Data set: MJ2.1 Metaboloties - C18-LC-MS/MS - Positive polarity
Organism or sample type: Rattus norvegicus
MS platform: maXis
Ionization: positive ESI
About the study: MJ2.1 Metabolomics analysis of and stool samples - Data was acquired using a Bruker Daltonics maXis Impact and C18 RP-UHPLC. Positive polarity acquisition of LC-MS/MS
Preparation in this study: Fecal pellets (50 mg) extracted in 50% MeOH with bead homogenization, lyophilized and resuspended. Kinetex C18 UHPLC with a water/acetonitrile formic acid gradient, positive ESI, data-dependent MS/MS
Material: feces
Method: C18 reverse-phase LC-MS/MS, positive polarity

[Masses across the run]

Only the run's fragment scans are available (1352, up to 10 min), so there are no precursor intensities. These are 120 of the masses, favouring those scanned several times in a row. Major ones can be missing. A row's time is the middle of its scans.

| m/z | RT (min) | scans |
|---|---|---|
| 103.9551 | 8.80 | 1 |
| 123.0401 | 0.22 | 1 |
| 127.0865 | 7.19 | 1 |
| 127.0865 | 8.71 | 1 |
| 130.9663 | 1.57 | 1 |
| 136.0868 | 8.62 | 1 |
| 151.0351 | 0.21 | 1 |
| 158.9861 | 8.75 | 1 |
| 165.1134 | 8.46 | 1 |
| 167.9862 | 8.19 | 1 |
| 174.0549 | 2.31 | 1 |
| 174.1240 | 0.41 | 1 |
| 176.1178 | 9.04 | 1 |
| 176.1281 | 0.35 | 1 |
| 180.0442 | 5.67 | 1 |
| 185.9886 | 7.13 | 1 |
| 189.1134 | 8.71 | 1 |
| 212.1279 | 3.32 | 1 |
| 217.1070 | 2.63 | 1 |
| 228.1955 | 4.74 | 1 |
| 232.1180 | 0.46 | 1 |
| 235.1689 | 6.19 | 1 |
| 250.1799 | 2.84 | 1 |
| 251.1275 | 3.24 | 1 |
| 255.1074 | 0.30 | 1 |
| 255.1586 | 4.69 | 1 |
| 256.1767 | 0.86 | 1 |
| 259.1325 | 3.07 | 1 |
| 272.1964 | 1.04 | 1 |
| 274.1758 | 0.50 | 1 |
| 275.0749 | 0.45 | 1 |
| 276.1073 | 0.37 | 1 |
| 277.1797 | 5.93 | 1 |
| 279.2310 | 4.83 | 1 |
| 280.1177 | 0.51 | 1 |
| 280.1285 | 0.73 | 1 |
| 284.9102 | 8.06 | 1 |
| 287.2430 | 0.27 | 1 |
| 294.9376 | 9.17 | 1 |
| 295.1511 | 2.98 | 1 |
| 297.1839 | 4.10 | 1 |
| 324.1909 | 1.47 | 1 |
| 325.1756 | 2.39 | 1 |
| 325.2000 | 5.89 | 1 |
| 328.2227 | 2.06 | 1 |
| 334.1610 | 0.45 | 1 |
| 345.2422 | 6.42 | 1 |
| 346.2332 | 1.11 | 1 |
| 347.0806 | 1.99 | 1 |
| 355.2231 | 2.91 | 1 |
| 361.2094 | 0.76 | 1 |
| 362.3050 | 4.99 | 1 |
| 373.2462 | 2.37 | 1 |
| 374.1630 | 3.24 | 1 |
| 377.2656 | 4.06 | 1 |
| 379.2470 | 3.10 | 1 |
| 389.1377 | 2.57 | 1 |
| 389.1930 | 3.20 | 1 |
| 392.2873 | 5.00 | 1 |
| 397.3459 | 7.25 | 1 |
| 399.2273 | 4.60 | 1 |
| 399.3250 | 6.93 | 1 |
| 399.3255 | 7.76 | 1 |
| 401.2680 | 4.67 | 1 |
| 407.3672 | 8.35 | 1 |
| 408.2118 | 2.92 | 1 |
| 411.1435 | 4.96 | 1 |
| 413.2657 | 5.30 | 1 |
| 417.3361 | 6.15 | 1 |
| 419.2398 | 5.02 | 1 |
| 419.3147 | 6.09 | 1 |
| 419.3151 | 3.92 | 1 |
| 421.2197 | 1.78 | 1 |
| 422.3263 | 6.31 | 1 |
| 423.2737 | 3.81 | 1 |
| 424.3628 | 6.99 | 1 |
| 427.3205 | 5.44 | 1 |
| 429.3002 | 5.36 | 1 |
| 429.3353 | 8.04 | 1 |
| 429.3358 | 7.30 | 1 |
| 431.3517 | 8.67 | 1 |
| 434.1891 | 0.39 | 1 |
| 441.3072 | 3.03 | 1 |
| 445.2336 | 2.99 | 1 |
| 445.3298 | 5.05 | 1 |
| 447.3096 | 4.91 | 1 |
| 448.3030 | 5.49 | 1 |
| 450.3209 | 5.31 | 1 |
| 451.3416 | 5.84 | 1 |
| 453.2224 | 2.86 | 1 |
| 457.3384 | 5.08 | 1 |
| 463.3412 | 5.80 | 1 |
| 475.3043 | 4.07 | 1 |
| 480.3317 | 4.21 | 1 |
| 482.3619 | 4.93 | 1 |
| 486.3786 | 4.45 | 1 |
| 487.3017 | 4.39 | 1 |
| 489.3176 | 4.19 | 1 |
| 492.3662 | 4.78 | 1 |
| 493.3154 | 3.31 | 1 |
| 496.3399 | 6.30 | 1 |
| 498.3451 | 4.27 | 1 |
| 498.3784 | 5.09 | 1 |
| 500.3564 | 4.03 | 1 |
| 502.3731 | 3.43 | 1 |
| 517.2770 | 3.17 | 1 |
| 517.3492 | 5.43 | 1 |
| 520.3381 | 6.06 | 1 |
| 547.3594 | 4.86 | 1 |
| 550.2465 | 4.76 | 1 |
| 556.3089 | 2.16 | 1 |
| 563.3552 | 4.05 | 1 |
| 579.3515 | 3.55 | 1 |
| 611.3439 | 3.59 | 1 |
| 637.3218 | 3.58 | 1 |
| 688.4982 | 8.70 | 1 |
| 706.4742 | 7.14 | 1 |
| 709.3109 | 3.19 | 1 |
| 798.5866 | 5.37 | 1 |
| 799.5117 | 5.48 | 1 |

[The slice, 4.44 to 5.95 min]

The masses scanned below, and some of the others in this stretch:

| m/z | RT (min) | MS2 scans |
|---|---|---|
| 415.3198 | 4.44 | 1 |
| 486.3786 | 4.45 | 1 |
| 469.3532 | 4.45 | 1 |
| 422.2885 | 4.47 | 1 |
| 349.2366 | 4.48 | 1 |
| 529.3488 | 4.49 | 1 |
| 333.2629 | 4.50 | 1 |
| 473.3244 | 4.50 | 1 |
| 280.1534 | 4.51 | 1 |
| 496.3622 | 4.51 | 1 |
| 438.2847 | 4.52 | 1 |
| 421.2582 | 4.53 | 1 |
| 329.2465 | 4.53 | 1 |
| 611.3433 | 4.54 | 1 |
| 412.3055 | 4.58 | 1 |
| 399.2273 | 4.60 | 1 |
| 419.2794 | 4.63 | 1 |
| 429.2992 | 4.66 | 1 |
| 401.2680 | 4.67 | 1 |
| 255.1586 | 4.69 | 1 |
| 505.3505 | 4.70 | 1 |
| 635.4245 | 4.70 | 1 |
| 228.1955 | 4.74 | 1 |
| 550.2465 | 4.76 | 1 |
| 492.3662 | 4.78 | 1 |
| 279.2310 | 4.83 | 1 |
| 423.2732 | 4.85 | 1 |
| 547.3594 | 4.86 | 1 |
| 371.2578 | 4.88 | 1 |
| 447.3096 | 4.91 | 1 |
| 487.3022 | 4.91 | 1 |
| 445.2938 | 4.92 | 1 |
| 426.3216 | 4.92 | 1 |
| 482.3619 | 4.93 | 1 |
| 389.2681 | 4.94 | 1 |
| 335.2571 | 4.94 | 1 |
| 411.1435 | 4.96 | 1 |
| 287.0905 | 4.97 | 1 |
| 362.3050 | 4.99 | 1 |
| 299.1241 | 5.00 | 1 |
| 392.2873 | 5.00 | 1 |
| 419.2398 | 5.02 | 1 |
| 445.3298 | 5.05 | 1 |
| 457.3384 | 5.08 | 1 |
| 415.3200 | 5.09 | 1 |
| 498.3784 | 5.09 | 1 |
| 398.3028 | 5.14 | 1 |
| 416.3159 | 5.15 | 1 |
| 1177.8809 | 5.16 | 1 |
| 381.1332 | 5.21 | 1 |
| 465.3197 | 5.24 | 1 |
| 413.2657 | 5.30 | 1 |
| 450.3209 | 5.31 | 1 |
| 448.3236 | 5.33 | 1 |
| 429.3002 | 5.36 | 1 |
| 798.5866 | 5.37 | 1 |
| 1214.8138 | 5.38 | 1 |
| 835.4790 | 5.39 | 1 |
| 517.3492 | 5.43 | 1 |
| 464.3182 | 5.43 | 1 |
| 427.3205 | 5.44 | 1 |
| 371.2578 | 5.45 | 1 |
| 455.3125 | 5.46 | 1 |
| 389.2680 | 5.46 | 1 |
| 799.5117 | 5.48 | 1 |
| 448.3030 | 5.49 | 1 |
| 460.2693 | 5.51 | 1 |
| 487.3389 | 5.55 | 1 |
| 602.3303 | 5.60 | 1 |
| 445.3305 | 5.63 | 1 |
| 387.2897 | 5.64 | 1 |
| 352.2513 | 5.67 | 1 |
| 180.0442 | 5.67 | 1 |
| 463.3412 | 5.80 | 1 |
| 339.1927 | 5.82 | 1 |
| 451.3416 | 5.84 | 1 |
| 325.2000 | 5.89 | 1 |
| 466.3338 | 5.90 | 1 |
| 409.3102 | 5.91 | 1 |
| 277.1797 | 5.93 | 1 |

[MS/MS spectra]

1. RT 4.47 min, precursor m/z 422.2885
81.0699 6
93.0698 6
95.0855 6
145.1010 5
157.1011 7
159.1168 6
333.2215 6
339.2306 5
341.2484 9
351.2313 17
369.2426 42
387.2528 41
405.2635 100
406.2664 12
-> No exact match. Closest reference: Digitoxigenin, CC12CCC(O)CC1CCC1C2CCC2(C)C(C3=CC(=O)OC3)CCC12O ([M+NH4]+ 392.2795), shifted by +30.0106 (+CH2O). (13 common, 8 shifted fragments) Ion C24H40NO5+, neutral C24H36O5. The scaffold is a hypothesis.
Assigned peaks:
- 405.2635: C24H37O5+ (NH3 lost)
- 387.2528: C24H35O4+ (H2O + NH3 lost)
- 369.2426: C24H33O3+ (2 H2O + NH3 lost)
- 351.2313: C24H31O2+
- 339.2306: C23H31O2+
- 159.1168: C12H15+
- 157.1011: C12H13+
- 145.1010: C11H13+
- 95.0855: C7H11+
- 93.0698: C7H9+
- 81.0699: C6H9+

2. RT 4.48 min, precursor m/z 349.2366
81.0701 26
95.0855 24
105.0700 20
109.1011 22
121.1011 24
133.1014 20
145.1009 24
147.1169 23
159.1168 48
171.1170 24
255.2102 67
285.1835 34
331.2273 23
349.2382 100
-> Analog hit: Dihydrotestosterone | CC12CCC3C(CCC4CC(=O)CCC43C)C1CCC2O | [M+H]+ | delta +58.0055 | +C2H2O2. 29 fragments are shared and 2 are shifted. Ion C21H33O4+, neutral C21H32O4. The formula is firmer than the structure.
Assigned peaks:
- 349.2382: C21H33O4+ precursor
- 331.2273: C21H31O3+ (H2O lost)
- 285.1835: C19H25O2+
- 255.2102: C19H27+ (C2H6O4 lost)
- 171.1170: C13H15+
- 159.1168: C12H15+
- 147.1169: C11H15+
- 145.1009: C11H13+
- 133.1014: C10H13+
- 121.1011: C9H13+
- 109.1011: C8H13+
- 105.0700: C8H9+
- 95.0855: C7H11+
- 81.0701: C6H9+

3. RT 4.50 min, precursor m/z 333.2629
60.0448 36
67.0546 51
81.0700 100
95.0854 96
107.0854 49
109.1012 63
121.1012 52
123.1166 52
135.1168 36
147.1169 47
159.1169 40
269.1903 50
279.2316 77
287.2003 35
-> Ion C18H37O5+, likely [M+H]+ of C18H36O5; structure open.
Assigned peaks:
- 279.2316: C18H31O2+ (3 H2O lost)
- 159.1169: C12H15+
- 147.1169: C11H15+
- 135.1168: C10H15+
- 123.1166: C9H15+
- 121.1012: C9H13+
- 109.1012: C8H13+
- 107.0854: C8H11+
- 95.0854: C7H11+
- 81.0700: C6H9+
- 67.0546: C5H7+

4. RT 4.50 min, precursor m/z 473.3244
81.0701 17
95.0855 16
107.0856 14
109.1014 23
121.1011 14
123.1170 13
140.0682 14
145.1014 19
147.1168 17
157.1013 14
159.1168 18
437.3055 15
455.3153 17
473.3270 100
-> Ion formula C29H45O5+; adduct and structure open.
Assigned peaks:
- 473.3270: C29H45O5+ precursor
- 455.3153: C29H43O4+ (H2O lost)
- 437.3055: C29H41O3+ (2 H2O lost)
- 159.1168: C12H15+
- 157.1013: C12H13+
- 147.1168: C11H15+
- 145.1014: C11H13+
- 123.1170: C9H15+
- 121.1011: C9H13+
- 109.1014: C8H13+
- 107.0856: C8H11+
- 95.0855: C7H11+
- 81.0701: C6H9+

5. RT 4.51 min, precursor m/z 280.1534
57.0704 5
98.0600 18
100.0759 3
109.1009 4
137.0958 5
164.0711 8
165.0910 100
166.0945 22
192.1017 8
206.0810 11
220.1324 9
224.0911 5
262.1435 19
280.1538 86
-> Tentative composition C15H22NO4+.
Assigned peaks:
- 280.1538: C15H22NO4+ precursor
- 262.1435: C15H20NO3+ (H2O lost)
- 224.0911: C11H14NO4+ (C4H8 lost)
- 220.1324: C13H18NO2+ (C2H4O2 lost)
- 206.0810: C11H12NO3+ (C4H10O lost)
- 192.1017: C11H14NO2+ (C4H8O2 lost)
- 165.0910: C10H13O2+
- 164.0711: C9H10NO2+
- 137.0958: C9H13O+
- 98.0600: C5H8NO+
- 57.0704: C4H9+

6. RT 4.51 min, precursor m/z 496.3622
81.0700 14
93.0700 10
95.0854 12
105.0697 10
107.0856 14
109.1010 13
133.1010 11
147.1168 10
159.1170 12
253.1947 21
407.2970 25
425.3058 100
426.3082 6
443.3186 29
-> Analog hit: trihydroxycholestanoic acid | CC(CCCC(C)C1CCC2C3C(O)CC4CC(O)CCC4(C)C3CC(O)C12C)C(=O)O | [M+NH4]+ | delta +27.9949 | +CO. (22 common, 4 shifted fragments) So [M+NH4]+ of C28H46O6. The scaffold is a hypothesis.
Assigned peaks:
- 425.3058: C28H41O3+
- 253.1947: C19H25+
- 159.1170: C12H15+
- 147.1168: C11H15+
- 133.1010: C10H13+
- 109.1010: C8H13+
- 107.0856: C8H11+
- 105.0697: C8H9+
- 95.0854: C7H11+
- 93.0700: C7H9+
- 81.0700: C6H9+

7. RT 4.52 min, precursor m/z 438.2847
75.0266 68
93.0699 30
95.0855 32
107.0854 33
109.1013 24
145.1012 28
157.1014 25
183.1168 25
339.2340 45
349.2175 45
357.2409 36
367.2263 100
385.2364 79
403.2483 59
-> Ion C24H40NO6+, likely [M+NH4]+ of C24H36O6; structure open. Likely class: Steroids and steroid derivatives.
Assigned peaks:
- 403.2483: C24H35O5+ (H2O + NH3 lost)
- 385.2364: C24H33O4+ (2 H2O + NH3 lost)
- 367.2263: C24H31O3+
- 357.2409: C23H33O3+
- 349.2175: C24H29O2+
- 183.1168: C14H15+
- 157.1014: C12H13+
- 145.1012: C11H13+
- 109.1013: C8H13+
- 107.0854: C8H11+
- 95.0855: C7H11+
- 93.0699: C7H9+

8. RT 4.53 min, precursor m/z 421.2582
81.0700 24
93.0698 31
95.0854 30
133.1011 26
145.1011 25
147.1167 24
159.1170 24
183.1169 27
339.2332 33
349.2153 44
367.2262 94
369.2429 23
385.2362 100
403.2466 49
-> Comes out with scan 7, and together they fit one molecule, C24H36O6, as [M+NH4]+ there and [M+H]+ here. That would make the ion C24H37O6+.
Assigned peaks:
- 403.2466: C24H35O5+ (H2O lost)
- 385.2362: C24H33O4+ (2 H2O lost)
- 367.2262: C24H31O3+ (3 H2O lost)
- 349.2153: C24H29O2+
- 339.2332: C23H31O2+
- 183.1169: C14H15+
- 159.1170: C12H15+
- 147.1167: C11H15+
- 145.1011: C11H13+
- 133.1011: C10H13+
- 95.0854: C7H11+
- 93.0698: C7H9+
- 81.0700: C6H9+

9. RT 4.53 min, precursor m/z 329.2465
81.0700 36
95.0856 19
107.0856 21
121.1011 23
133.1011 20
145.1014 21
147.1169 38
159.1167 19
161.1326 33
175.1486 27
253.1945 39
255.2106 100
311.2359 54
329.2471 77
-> Ion formula C22H33O2+; adduct and structure open. Likely class: Steroids and steroid derivatives.
Assigned peaks:
- 329.2471: C22H33O2+ precursor
- 311.2359: C22H31O+ (H2O lost)
- 255.2106: C19H27+ (C3H6O2 lost)
- 253.1945: C19H25+ (C3H8O2 lost)
- 175.1486: C13H19+
- 161.1326: C12H17+
- 159.1167: C12H15+
- 147.1169: C11H15+
- 145.1014: C11H13+
- 133.1011: C10H13+
- 121.1011: C9H13+
- 107.0856: C8H11+
- 95.0856: C7H11+
- 81.0700: C6H9+

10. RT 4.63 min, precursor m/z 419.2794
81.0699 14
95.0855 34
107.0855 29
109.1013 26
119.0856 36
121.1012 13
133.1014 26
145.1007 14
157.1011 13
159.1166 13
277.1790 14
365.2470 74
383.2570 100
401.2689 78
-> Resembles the [M+H-H2O]+ spectrum of cholic acid (CC(CCC(=O)O)C1CCC2C3C(O)CC4CC(O)CCC4(C)C3CC(O)C12C, m/z 391.2843); the precursor differs by +CO. 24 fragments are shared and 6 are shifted. That gives C25H39O5+. Treat the relationship as a lead only.
Assigned peaks:
- 401.2689: C25H37O4+ (H2O lost)
- 383.2570: C25H35O3+ (2 H2O lost)
- 365.2470: C25H33O2+ (3 H2O lost)
- 159.1166: C12H15+
- 157.1011: C12H13+
- 145.1007: C11H13+
- 133.1014: C10H13+
- 121.1012: C9H13+
- 119.0856: C9H11+
- 109.1013: C8H13+
- 107.0855: C8H11+
- 95.0855: C7H11+
- 81.0699: C6H9+

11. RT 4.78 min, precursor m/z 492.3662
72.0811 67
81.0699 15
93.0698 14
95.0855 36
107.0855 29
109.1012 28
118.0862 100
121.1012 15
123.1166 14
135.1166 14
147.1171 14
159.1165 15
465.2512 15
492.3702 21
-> Tentative composition C29H50NO5+.
Assigned peaks:
- 492.3702: C29H50NO5+ precursor
- 159.1165: C12H15+
- 147.1171: C11H15+
- 135.1166: C10H15+
- 123.1166: C9H15+
- 121.1012: C9H13+
- 118.0862: C5H12NO2+
- 109.1012: C8H13+
- 107.0855: C8H11+
- 95.0855: C7H11+
- 93.0698: C7H9+
- 81.0699: C6H9+
- 72.0811: C4H10N+

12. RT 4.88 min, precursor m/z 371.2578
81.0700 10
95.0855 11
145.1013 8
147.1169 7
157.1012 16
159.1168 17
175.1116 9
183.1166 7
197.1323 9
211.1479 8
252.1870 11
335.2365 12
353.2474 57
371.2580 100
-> Ion formula C24H35O3+; adduct and structure open. Likely class: Steroids and steroid derivatives.
Assigned peaks:
- 371.2580: C24H35O3+ precursor
- 353.2474: C24H33O2+ (H2O lost)
- 335.2365: C24H31O+ (2 H2O lost)
- 252.1870: C19H24+•
- 211.1479: C16H19+
- 197.1323: C15H17+
- 183.1166: C14H15+
- 175.1116: C12H15O+
- 159.1168: C12H15+
- 157.1012: C12H13+
- 147.1169: C11H15+
- 145.1013: C11H13+
- 95.0855: C7H11+
- 81.0700: C6H9+

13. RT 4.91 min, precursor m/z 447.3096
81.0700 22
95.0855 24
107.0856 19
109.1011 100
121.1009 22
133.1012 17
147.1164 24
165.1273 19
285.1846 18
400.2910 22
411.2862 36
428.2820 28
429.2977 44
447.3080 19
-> Ion formula C27H43O5+; adduct and structure open.
Assigned peaks:
- 447.3080: C27H43O5+ precursor
- 429.2977: C27H41O4+ (H2O lost)
- 285.1846: C19H25O2+
- 165.1273: C11H17O+
- 147.1164: C11H15+
- 133.1012: C10H13+
- 121.1009: C9H13+
- 109.1011: C8H13+
- 107.0856: C8H11+
- 95.0855: C7H11+
- 81.0700: C6H9+

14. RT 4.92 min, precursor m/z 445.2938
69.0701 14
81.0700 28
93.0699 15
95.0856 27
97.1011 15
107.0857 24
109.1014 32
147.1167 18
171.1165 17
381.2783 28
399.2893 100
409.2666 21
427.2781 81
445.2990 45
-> Ion formula C27H41O5+; adduct and structure open.
Assigned peaks:
- 445.2990: C27H41O5+ precursor
- 399.2893: C26H39O3+ (CH2O2 lost)
- 381.2783: C26H37O2+ (CH2O2 + H2O lost)
- 171.1165: C13H15+
- 147.1167: C11H15+
- 109.1014: C8H13+
- 107.0857: C8H11+
- 97.1011: C7H13+
- 95.0856: C7H11+
- 93.0699: C7H9+
- 81.0700: C6H9+
- 69.0701: C5H9+

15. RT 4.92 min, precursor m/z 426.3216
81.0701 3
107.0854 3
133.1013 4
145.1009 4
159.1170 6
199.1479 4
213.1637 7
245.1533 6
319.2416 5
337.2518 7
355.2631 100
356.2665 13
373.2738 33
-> C24H40O5, seen as [M+NH4]+. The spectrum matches cholic acid, CC(CCC(=O)O)C1CCC2C3C(O)CC4CC(O)CCC4(C)C3CC(O)C12C (MSI level 2). (Lipids and lipid-like molecules > Steroids and steroid derivatives).
Assigned peaks:
- 373.2738: C24H37O3+ (2 H2O + NH3 lost)
- 355.2631: C24H35O2+
- 337.2518: C24H33O+
- 213.1637: C16H21+
- 199.1479: C15H19+
- 159.1170: C12H15+
- 145.1009: C11H13+
- 133.1013: C10H13+
- 107.0854: C8H11+
- 81.0701: C6H9+

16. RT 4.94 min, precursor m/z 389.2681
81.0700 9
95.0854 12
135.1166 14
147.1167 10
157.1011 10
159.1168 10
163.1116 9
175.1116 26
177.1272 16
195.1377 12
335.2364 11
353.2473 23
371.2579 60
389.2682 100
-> Ion formula C24H37O4+; adduct and structure open. Likely class: Steroids and steroid derivatives.
Assigned peaks:
- 389.2682: C24H37O4+ precursor
- 371.2579: C24H35O3+ (H2O lost)
- 353.2473: C24H33O2+ (2 H2O lost)
- 335.2364: C24H31O+ (3 H2O lost)
- 195.1377: C12H19O2+
- 177.1272: C12H17O+
- 175.1116: C12H15O+
- 163.1116: C11H15O+
- 159.1168: C12H15+
- 157.1011: C12H13+
- 147.1167: C11H15+
- 135.1166: C10H15+
- 95.0854: C7H11+
- 81.0700: C6H9+

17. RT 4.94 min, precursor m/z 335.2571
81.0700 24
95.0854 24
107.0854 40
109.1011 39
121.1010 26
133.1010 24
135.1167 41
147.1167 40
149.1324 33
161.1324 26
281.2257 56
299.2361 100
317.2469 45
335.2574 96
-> C21H34O3, [M+H]+: 11-Keto-pregnanediol or an isomer (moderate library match). CC(O)C1CCC2C3CCC4CC(O)CCC4(C)C3C(=O)CC12C. Class: Lipids and lipid-like molecules > Steroids and steroid derivatives.
Assigned peaks:
- 335.2574: C21H35O3+ precursor
- 317.2469: C21H33O2+ (H2O lost)
- 299.2361: C21H31O+ (2 H2O lost)
- 281.2257: C21H29+ (3 H2O lost)
- 161.1324: C12H17+
- 149.1324: C11H17+
- 147.1167: C11H15+
- 135.1167: C10H15+
- 133.1010: C10H13+
- 121.1010: C9H13+
- 109.1011: C8H13+
- 107.0854: C8H11+
- 95.0854: C7H11+

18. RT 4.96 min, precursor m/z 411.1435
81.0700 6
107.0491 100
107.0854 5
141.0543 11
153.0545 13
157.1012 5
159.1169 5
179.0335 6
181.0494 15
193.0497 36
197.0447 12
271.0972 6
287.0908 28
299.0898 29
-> Ion C23H23O7+, likely [M+H]+ of C23H22O7; structure open.
Structure candidates for C23H22O7 [M+H]+, most likely first:
- COc1cc(O)c(Cc2ccccc2O)c(O)c1C(=O)C(O)Cc1ccc(O)cc1 (in silico), p=0.15
- something else, p=0.85
Assigned peaks:
- 299.0898: C17H15O5+
- 287.0908: C16H15O5+
- 271.0972: C16H15O4+
- 197.0447: C9H9O5+
- 193.0497: C10H9O4+
- 181.0494: C9H9O4+
- 179.0335: C9H7O4+
- 159.1169: C12H15+
- 157.1012: C12H13+
- 153.0545: C8H9O3+
- 141.0543: C7H9O3+
- 107.0854: C8H11+
- 107.0491: C7H7O+
- 81.0700: C6H9+

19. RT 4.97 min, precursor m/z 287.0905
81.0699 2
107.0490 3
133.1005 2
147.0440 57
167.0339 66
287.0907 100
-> Ion formula C16H15O5+; adduct and structure open. Likely class: Flavonoids.
Assigned peaks:
- 287.0907: C16H15O5+ precursor
- 167.0339: C8H7O4+
- 147.0440: C9H7O2+
- 107.0490: C7H7O+

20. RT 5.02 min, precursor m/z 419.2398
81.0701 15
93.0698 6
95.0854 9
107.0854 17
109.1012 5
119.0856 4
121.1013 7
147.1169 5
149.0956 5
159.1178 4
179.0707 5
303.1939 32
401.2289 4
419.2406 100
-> Ion C22H36NaO6+, likely [M+Na]+ of C22H36O6; structure open.
Assigned peaks:
- 419.2406: C22H36NaO6+ precursor
- 401.2289: C22H34NaO5+ (H2O lost)
- 179.0707: C10H11O3+
- 149.0956: C10H13O+
- 147.1169: C11H15+
- 121.1013: C9H13+
- 119.0856: C9H11+
- 109.1012: C8H13+
- 107.0854: C8H11+
- 95.0854: C7H11+
- 93.0698: C7H9+
- 81.0701: C6H9+

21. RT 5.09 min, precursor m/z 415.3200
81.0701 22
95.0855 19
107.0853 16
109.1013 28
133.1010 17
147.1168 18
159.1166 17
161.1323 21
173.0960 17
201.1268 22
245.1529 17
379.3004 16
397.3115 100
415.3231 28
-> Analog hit: zymosterone | CC(C)=CCCC(C)C1CCC2C3=C(CCC21C)C1(C)CCC(=O)CC1CC3 | [M+H]+ | delta +31.9898 | +O2. 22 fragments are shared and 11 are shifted. Formula C27H42O3, [M+H]+. The scaffold is a hypothesis.
Assigned peaks:
- 415.3231: C27H43O3+ precursor
- 397.3115: C27H41O2+ (H2O lost)
- 245.1529: C16H21O2+
- 161.1323: C12H17+
- 159.1166: C12H15+
- 147.1168: C11H15+
- 133.1010: C10H13+
- 109.1013: C8H13+
- 107.0853: C8H11+
- 95.0855: C7H11+
- 81.0701: C6H9+

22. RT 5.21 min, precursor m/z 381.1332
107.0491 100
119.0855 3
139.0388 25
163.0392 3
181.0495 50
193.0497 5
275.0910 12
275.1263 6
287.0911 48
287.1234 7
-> Ion formula C22H21O6+; adduct and structure open. Likely class: Diarylheptanoids.
Assigned peaks:
- 287.0911: C16H15O5+ (C6H6O lost)
- 275.0910: C15H15O5+
- 193.0497: C10H9O4+
- 181.0495: C9H9O4+
- 139.0388: C7H7O3+
- 107.0491: C7H7O+

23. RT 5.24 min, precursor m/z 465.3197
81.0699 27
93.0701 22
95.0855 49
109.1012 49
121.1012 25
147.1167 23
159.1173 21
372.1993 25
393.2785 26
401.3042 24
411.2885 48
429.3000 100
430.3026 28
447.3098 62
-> Ion formula C27H45O6+; adduct and structure open.
Assigned peaks:
- 447.3098: C27H43O5+ (H2O lost)
- 429.3000: C27H41O4+ (2 H2O lost)
- 411.2885: C27H39O3+ (3 H2O lost)
- 401.3042: C26H41O3+ (CH2O2 + H2O lost)
- 393.2785: C27H37O2+
- 159.1173: C12H15+
- 147.1167: C11H15+
- 121.1012: C9H13+
- 109.1012: C8H13+
- 95.0855: C7H11+
- 93.0701: C7H9+
- 81.0699: C6H9+

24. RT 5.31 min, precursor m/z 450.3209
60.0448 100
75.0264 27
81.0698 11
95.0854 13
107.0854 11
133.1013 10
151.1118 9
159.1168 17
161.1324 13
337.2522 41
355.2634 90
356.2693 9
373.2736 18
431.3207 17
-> Tentative composition C26H44NO5+. Likely class: Steroids and steroid derivatives.
Assigned peaks:
- 373.2736: C24H37O3+ (C2H7NO2 lost)
- 355.2634: C24H35O2+
- 337.2522: C24H33O+
- 161.1324: C12H17+
- 159.1168: C12H15+
- 151.1118: C10H15O+
- 133.1013: C10H13+
- 107.0854: C8H11+
- 95.0854: C7H11+
- 81.0698: C6H9+

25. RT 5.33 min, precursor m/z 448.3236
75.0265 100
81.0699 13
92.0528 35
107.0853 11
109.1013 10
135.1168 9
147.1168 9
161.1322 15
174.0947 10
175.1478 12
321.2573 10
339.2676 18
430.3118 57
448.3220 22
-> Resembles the [M+H-H2O]+ spectrum of Met-HDCA (CSCCC(NC(=O)CCC(C)C1CCC2C3CC(O)C4CC(O)CCC4(C)C3CCC12C)C(=O)O, m/z 506.3299); the precursor differs by -C2H2O2. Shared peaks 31, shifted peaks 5. Ion formula C27H46NO2S+. The formula is firmer than the structure.
Assigned peaks:
- 448.3220: C27H46NO2S+ precursor
- 430.3118: C27H44NOS+ (H2O lost)
- 339.2676: C24H35O+
- 321.2573: C24H33+
- 175.1478: C13H19+
- 174.0947: C8H16NOS+
- 161.1322: C12H17+
- 147.1168: C11H15+
- 135.1168: C10H15+
- 109.1013: C8H13+
- 107.0853: C8H11+
- 92.0528: C3H10NS+
- 81.0699: C6H9+
- 75.0265: C3H7S+

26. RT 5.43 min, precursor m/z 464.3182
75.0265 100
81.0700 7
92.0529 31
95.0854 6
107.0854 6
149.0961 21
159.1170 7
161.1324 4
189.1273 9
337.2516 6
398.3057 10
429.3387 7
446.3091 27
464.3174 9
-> Tentative composition C27H46NO3S+.
Assigned peaks:
- 464.3174: C27H46NO3S+ precursor
- 446.3091: C27H44NO2S+ (H2O lost)
- 398.3057: C26H40NO2+
- 337.2516: C24H33O+
- 189.1273: C13H17O+
- 159.1170: C12H15+
- 149.0961: C10H13O+
- 107.0854: C8H11+
- 95.0854: C7H11+
- 92.0529: C3H10NS+
- 81.0700: C6H9+
- 75.0265: C3H7S+

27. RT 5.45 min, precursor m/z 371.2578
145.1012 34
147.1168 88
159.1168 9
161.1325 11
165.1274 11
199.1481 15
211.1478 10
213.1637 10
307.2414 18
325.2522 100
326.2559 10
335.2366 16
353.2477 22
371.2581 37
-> Ion formula C24H35O3+; adduct and structure open. Likely class: Steroids and steroid derivatives.
Assigned peaks:
- 371.2581: C24H35O3+ precursor
- 353.2477: C24H33O2+ (H2O lost)
- 335.2366: C24H31O+ (2 H2O lost)
- 325.2522: C23H33O+ (CH2O2 lost)
- 307.2414: C23H31+ (CH2O2 + H2O lost)
- 213.1637: C16H21+
- 211.1478: C16H19+
- 199.1481: C15H19+
- 165.1274: C11H17O+
- 161.1325: C12H17+
- 159.1168: C12H15+
- 147.1168: C11H15+
- 145.1012: C11H13+

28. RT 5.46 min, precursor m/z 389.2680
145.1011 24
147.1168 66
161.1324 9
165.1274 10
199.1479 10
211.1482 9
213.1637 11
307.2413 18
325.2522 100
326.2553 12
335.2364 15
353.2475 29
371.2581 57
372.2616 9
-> Ion formula C24H37O4+; adduct and structure open. Likely class: Steroids and steroid derivatives.
Assigned peaks:
- 371.2581: C24H35O3+ (H2O lost)
- 353.2475: C24H33O2+ (2 H2O lost)
- 335.2364: C24H31O+ (3 H2O lost)
- 325.2522: C23H33O+ (CH2O2 + H2O lost)
- 307.2413: C23H31+
- 213.1637: C16H21+
- 211.1482: C16H19+
- 199.1479: C15H19+
- 165.1274: C11H17O+
- 161.1324: C12H17+
- 147.1168: C11H15+
- 145.1011: C11H13+

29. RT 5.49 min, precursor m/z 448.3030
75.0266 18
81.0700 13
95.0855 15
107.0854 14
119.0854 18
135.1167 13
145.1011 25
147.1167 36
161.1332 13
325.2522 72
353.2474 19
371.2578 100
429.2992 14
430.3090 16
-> Ion C26H42NO5+, likely [M+NH4]+ of C26H38O5; structure open. Likely class: Steroids and steroid derivatives.
Assigned peaks:
- 371.2578: C24H35O3+ (C2H7NO2 lost)
- 353.2474: C24H33O2+
- 325.2522: C23H33O+
- 161.1332: C12H17+
- 147.1167: C11H15+
- 145.1011: C11H13+
- 135.1167: C10H15+
- 119.0854: C9H11+
- 107.0854: C8H11+
- 95.0855: C7H11+
- 81.0700: C6H9+

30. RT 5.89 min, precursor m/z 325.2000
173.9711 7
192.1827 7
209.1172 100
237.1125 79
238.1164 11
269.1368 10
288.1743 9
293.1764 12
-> Ion C18H29O5+, likely [M+H]+ of C18H28O5; structure open.
Assigned peaks:
- 237.1125: C13H17O4+ (C5H12O lost)
- 209.1172: C12H17O3+

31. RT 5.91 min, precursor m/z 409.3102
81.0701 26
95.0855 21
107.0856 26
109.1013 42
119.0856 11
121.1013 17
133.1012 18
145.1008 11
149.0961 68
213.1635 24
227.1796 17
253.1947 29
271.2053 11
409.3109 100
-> Ion formula C28H41O2+; adduct and structure open. This ion alone may not settle the call.
Assigned peaks:
- 409.3109: C28H41O2+ precursor
- 271.2053: C19H27O+
- 253.1947: C19H25+
- 227.1796: C17H23+
- 213.1635: C16H21+
- 149.0961: C10H13O+
- 145.1008: C11H13+
- 133.1012: C10H13+
- 121.1013: C9H13+
- 119.0856: C9H11+
- 109.1013: C8H13+
- 107.0856: C8H11+
- 95.0855: C7H11+
- 81.0701: C6H9+

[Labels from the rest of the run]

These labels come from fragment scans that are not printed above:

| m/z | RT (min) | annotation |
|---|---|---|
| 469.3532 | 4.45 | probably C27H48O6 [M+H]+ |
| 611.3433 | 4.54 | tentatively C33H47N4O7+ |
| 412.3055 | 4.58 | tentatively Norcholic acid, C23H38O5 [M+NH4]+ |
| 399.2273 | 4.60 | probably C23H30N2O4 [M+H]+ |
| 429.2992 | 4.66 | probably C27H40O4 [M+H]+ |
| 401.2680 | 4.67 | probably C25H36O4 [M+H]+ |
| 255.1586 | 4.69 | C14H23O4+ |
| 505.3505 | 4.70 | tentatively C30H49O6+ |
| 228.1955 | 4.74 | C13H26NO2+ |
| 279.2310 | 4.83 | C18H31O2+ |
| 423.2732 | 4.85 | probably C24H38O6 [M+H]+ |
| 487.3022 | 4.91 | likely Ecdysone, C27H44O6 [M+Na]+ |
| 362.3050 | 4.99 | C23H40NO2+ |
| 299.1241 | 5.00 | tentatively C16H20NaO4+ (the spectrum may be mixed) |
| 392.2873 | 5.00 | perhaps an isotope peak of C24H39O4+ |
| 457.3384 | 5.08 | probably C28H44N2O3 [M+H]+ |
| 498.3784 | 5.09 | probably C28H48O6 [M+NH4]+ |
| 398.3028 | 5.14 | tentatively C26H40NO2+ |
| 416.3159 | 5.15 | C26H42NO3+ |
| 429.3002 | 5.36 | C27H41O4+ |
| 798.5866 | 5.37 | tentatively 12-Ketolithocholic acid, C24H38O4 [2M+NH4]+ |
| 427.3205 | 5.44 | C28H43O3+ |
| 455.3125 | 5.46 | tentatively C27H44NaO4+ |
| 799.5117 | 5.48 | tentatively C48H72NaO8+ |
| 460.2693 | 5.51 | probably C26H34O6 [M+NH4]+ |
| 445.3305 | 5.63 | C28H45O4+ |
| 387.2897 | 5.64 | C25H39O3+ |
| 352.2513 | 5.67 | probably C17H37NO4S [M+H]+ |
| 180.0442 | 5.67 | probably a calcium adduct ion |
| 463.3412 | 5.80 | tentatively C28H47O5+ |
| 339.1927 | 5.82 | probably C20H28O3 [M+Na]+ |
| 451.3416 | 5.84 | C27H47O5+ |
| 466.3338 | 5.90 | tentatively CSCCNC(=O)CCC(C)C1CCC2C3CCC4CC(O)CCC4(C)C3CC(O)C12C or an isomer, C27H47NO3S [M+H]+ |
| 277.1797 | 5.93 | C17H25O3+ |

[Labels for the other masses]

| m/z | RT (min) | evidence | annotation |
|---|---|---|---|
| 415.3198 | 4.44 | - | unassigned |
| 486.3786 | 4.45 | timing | probably [M+NH4]+ of the molecule that gives 469.3532 (C27H48O6) |
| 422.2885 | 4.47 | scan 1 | probably C24H36O5 [M+NH4]+ |
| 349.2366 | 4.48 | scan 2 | probably C21H32O4 [M+H]+ |
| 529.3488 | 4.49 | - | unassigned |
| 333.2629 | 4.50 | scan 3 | probably C18H36O5 [M+H]+ |
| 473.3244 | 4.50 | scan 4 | C29H45O5+ |
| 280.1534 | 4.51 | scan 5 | tentatively C15H22NO4+ |
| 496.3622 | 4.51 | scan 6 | probably C28H46O6 [M+NH4]+ |
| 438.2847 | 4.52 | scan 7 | probably C24H36O6 [M+NH4]+ |
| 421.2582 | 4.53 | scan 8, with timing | probably [M+H]+ of the molecule that gives 438.2847 (C24H36O6) |
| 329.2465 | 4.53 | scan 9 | C22H33O2+ |
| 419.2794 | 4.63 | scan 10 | C25H39O5+ |
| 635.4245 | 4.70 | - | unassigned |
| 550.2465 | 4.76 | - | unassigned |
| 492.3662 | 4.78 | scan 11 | tentatively C29H50NO5+ |
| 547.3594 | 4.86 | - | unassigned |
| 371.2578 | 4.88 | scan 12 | C24H35O3+ |
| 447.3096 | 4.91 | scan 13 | C27H43O5+ |
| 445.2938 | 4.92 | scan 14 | C27H41O5+ |
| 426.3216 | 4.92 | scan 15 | putatively cholic acid, C24H40O5 [M+NH4]+ |
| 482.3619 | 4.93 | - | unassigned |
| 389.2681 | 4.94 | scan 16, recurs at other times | C24H37O4+ (perhaps background, or a peak's tail) |
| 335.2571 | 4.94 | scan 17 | tentatively 11-Keto-pregnanediol or an isomer, C21H34O3 [M+H]+ |
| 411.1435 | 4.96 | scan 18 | probably C23H22O7 [M+H]+ |
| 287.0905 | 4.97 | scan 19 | C16H15O5+ |
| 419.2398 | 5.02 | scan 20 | probably C22H36O6 [M+Na]+ |
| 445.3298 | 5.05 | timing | probably [M+H-2H2O]+ of the molecule that gives 498.3784 (C28H48O6) |
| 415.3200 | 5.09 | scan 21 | probably C27H42O3 [M+H]+ |
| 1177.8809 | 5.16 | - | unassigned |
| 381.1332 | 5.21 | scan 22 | C22H21O6+ |
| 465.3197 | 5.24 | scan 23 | C27H45O6+ |
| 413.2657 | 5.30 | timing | probably [M+Na]+ of the molecule that gives 798.5866 (tentatively 12-Ketolithocholic acid) |
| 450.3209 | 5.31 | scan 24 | tentatively C26H44NO5+ |
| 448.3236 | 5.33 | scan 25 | C27H46NO2S+ |
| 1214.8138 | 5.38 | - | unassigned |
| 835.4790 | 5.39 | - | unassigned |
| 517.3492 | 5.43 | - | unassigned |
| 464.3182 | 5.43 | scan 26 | tentatively C27H46NO3S+ |
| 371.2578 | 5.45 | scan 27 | C24H35O3+ |
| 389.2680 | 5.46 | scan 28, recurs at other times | C24H37O4+ (perhaps background, or a peak's tail) |
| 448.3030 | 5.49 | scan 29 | probably C26H38O5 [M+NH4]+ |
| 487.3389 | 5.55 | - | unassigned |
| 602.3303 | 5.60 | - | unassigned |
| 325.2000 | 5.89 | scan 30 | probably C18H28O5 [M+H]+ |
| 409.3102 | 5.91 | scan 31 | probably C28H41O2+ |

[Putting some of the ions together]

- At 4.45 min, 2 masses probably come from one molecule, C27H48O6: 469.3532 [M+H]+ and 486.3786 [M+NH4]+.
- At 4.52 min, 2 masses probably come from one molecule, C24H36O6: 438.2847 [M+NH4]+ and 421.2582 [M+H]+.
- At 5.09 min, 2 masses probably come from one molecule, C28H48O6: 498.3784 [M+NH4]+ and 445.3298 [M+H-2H2O]+.
- At 5.37 min, 2 masses probably come from one molecule, tentatively 12-Ketolithocholic acid (C24H38O4): 798.5866 [2M+NH4]+ and 413.2657 [M+Na]+.